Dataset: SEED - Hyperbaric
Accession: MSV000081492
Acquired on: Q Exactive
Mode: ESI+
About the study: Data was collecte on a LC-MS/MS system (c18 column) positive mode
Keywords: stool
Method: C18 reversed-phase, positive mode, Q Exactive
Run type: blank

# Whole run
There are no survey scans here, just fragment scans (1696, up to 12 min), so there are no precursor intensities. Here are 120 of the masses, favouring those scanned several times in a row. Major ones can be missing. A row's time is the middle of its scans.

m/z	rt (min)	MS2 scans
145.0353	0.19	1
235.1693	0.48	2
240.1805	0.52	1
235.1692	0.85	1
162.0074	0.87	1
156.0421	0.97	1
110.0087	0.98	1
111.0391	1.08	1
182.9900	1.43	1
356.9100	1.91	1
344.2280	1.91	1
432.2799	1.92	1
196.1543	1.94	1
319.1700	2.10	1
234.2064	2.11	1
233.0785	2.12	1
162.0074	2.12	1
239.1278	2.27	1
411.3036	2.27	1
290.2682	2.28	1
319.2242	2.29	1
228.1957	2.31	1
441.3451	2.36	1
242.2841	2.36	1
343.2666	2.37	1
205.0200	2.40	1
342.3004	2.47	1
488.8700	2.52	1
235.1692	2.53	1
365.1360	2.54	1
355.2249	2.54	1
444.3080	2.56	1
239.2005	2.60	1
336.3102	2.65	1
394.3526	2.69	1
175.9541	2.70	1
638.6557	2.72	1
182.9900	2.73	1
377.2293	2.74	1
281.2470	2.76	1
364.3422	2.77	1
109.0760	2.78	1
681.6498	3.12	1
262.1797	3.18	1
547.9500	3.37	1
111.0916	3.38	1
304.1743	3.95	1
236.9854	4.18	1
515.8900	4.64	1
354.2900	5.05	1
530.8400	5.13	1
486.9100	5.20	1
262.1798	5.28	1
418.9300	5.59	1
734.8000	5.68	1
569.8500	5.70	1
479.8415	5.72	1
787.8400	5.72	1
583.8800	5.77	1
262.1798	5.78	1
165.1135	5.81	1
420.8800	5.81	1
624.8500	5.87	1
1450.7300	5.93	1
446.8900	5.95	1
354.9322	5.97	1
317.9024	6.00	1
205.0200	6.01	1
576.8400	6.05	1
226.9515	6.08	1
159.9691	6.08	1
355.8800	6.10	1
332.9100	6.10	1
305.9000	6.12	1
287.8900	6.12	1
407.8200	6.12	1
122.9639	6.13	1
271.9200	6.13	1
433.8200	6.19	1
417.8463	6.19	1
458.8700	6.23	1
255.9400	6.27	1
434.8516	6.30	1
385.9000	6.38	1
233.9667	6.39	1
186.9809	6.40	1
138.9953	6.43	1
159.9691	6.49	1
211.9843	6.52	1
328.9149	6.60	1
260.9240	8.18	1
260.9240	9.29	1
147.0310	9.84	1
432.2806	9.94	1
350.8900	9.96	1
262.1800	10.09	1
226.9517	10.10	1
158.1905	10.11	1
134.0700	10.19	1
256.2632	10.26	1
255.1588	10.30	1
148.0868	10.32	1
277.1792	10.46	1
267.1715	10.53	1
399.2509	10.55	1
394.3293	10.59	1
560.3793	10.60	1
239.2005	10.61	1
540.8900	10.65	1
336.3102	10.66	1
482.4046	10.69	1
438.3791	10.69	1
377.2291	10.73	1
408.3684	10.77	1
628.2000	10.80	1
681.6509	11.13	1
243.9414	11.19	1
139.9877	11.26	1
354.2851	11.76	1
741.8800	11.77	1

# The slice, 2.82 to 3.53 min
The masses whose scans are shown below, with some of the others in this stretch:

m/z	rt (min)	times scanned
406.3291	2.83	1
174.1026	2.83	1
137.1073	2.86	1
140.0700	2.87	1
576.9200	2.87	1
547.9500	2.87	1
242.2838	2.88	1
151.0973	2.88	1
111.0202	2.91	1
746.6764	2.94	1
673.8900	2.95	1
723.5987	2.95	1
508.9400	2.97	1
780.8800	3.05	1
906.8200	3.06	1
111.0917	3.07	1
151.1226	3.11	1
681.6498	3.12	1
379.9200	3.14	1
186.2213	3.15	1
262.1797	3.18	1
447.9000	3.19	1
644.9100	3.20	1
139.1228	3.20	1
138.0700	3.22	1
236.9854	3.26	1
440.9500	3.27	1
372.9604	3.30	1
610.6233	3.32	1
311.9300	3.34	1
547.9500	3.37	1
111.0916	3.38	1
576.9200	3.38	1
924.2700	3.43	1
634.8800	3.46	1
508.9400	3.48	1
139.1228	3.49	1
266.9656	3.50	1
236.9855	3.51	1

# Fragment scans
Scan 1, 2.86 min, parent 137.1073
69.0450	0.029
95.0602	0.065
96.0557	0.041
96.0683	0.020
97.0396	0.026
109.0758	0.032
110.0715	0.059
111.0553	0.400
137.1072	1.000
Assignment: Composition C8H13N2+; not identified further.

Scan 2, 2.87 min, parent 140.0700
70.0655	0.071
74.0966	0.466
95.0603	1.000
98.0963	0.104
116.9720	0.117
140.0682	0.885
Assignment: No confident match or formula.

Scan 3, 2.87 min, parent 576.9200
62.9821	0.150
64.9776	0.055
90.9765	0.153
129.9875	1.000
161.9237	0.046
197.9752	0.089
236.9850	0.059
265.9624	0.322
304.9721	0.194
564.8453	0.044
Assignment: Reads as inorganic or metal-containing ion.

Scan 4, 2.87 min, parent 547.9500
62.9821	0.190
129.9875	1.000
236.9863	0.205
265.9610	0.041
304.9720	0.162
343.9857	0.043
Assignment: Reads as inorganic or metal-containing ion.

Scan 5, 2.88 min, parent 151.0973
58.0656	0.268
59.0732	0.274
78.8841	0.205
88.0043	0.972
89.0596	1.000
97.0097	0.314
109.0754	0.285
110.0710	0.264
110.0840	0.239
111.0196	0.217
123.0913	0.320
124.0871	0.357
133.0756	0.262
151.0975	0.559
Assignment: Best ion formula, uncertain: C7H11N4+. The call may need more than this one scan.

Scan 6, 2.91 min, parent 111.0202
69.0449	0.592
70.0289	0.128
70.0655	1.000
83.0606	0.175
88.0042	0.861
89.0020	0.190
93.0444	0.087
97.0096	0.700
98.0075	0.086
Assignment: Unassigned.

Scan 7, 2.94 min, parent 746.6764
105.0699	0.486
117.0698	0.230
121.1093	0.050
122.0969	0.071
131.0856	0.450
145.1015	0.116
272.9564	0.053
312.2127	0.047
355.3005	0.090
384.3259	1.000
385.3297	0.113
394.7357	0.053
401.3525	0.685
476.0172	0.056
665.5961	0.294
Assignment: Formula candidates: C46H88N3O4+ 0.21.

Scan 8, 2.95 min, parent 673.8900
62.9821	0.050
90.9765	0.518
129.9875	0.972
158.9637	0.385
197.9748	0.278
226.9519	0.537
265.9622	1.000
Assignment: Reads as inorganic or metal-containing ion.

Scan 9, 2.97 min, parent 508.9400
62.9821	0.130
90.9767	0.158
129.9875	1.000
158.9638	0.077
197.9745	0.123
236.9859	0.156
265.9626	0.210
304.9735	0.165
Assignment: Reads as inorganic or metal-containing ion.

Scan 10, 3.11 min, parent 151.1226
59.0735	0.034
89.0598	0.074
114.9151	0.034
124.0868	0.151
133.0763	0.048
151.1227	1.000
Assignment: Best ion formula, uncertain: C9H15N2+.

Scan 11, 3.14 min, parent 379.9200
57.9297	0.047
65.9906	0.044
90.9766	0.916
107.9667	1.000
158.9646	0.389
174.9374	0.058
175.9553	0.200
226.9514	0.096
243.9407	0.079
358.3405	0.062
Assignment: Reads as inorganic or metal-containing ion.

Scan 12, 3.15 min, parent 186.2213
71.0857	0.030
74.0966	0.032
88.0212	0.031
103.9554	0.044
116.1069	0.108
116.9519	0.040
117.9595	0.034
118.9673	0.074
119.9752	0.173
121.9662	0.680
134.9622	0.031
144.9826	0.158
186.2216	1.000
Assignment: Best ion formula, uncertain: C12H28N+. The call may need more than this one scan.

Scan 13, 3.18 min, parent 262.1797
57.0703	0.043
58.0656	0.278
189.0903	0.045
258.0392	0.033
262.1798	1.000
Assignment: Best ion formula, uncertain: C16H24NO2+.
Assigned peaks: 262.1798: C16H24NO2+ precursor | 189.0903: C12H13O2+ | 58.0656: C3H8N+ | 57.0703: C4H9+

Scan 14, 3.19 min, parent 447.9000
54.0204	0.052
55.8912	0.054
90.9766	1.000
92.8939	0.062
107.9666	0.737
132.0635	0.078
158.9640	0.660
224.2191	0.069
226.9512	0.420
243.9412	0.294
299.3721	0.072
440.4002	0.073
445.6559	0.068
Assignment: Reads as inorganic or metal-containing ion.

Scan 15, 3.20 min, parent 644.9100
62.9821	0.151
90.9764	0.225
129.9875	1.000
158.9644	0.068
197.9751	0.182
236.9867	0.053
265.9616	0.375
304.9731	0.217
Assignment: Reads as inorganic or metal-containing ion.

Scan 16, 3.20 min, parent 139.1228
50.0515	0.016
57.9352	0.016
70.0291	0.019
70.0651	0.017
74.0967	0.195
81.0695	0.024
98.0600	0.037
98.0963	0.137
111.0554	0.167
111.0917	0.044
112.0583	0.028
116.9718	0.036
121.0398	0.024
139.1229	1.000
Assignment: Best ion formula, uncertain: C8H15N2+.
Assigned peaks: 139.1229: C8H15N2+ precursor | 111.0917: C6H11N2+ | 98.0963: C6H12N+ | 81.0695: C6H9+ | 74.0967: C4H12N+ | 70.0651: C4H8N+

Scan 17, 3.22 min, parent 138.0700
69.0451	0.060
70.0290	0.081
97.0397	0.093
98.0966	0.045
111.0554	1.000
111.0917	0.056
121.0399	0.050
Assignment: Unassigned.

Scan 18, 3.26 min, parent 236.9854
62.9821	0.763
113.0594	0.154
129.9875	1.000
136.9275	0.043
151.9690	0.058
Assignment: Reads as inorganic or metal-containing ion.

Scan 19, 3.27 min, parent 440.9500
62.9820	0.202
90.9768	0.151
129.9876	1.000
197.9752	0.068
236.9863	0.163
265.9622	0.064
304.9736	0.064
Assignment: Reads as inorganic or metal-containing ion.

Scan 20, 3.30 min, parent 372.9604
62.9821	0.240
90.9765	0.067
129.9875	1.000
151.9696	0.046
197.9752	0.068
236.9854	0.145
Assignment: Reads as inorganic or metal-containing ion.

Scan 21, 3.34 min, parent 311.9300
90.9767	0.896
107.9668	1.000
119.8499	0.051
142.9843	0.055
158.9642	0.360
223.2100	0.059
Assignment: Reads as inorganic or metal-containing ion.

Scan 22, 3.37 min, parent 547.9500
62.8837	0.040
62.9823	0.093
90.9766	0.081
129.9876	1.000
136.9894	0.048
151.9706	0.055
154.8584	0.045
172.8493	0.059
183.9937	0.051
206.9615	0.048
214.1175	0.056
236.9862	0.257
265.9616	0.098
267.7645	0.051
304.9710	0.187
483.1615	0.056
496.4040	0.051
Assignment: Reads as inorganic or metal-containing ion.

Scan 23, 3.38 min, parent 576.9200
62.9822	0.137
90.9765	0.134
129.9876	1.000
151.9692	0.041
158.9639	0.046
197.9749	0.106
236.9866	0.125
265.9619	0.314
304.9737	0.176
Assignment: Reads as inorganic or metal-containing ion.

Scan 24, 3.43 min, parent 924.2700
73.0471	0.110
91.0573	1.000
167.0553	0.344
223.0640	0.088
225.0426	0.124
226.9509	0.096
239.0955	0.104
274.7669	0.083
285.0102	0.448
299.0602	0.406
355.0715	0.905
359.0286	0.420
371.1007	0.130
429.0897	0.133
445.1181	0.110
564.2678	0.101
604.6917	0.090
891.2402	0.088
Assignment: Reads as siloxane background ion.

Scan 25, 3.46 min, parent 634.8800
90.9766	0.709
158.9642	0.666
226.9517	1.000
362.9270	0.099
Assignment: Reads as salt cluster ion.

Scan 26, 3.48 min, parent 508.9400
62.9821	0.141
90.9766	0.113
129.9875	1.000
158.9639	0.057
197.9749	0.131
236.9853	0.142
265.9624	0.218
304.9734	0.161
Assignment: Reads as inorganic or metal-containing ion.

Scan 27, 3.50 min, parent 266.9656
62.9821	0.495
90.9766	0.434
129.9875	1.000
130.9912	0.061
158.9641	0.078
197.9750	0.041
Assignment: Reads as inorganic or metal-containing ion.

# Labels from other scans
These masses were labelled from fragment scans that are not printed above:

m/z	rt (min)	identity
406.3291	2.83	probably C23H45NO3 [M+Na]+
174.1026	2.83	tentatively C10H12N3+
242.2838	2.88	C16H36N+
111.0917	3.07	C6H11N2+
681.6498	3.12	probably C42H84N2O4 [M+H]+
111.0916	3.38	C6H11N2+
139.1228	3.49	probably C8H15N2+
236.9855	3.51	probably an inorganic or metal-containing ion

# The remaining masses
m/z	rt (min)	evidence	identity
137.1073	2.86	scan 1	probably C8H13N2+
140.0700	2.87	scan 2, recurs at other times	no label (perhaps background, or a peak's tail)
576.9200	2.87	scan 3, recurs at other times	probably an inorganic or metal-containing ion (perhaps background, or a peak's tail)
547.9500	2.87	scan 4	probably an inorganic or metal-containing ion
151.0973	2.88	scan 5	tentatively C7H11N4+
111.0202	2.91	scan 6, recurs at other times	no label (perhaps background, or a peak's tail)
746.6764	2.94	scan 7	no label
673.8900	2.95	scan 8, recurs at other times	probably an inorganic or metal-containing ion (perhaps background, or a peak's tail)
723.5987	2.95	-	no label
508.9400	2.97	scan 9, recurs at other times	probably an inorganic or metal-containing ion (perhaps background, or a peak's tail)
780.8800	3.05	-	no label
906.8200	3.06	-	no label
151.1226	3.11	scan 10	tentatively C9H15N2+
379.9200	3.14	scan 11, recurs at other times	probably an inorganic or metal-containing ion (perhaps background, or a peak's tail)
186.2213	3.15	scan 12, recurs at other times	tentatively C12H28N+ (perhaps background, or a peak's tail)
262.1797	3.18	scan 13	tentatively C16H24NO2+
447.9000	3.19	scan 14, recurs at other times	probably an inorganic or metal-containing ion (perhaps background, or a peak's tail)
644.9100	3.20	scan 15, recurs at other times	probably an inorganic or metal-containing ion (perhaps background, or a peak's tail)
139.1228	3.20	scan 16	tentatively C8H15N2+
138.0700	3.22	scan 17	no label
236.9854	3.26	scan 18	probably an inorganic or metal-containing ion
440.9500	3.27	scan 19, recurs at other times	probably an inorganic or metal-containing ion (perhaps background, or a peak's tail)
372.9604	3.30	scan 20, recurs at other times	probably an inorganic or metal-containing ion (perhaps background, or a peak's tail)
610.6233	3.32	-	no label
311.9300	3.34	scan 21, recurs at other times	probably an inorganic or metal-containing ion (perhaps background, or a peak's tail)
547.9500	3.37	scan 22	probably an inorganic or metal-containing ion
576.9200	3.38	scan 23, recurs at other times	probably an inorganic or metal-containing ion (perhaps background, or a peak's tail)
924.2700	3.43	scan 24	probably a siloxane background ion
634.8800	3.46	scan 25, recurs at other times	probably a salt cluster ion (perhaps background, or a peak's tail)
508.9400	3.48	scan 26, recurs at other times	probably an inorganic or metal-containing ion (perhaps background, or a peak's tail)
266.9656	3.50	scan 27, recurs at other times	probably an inorganic or metal-containing ion (perhaps background, or a peak's tail)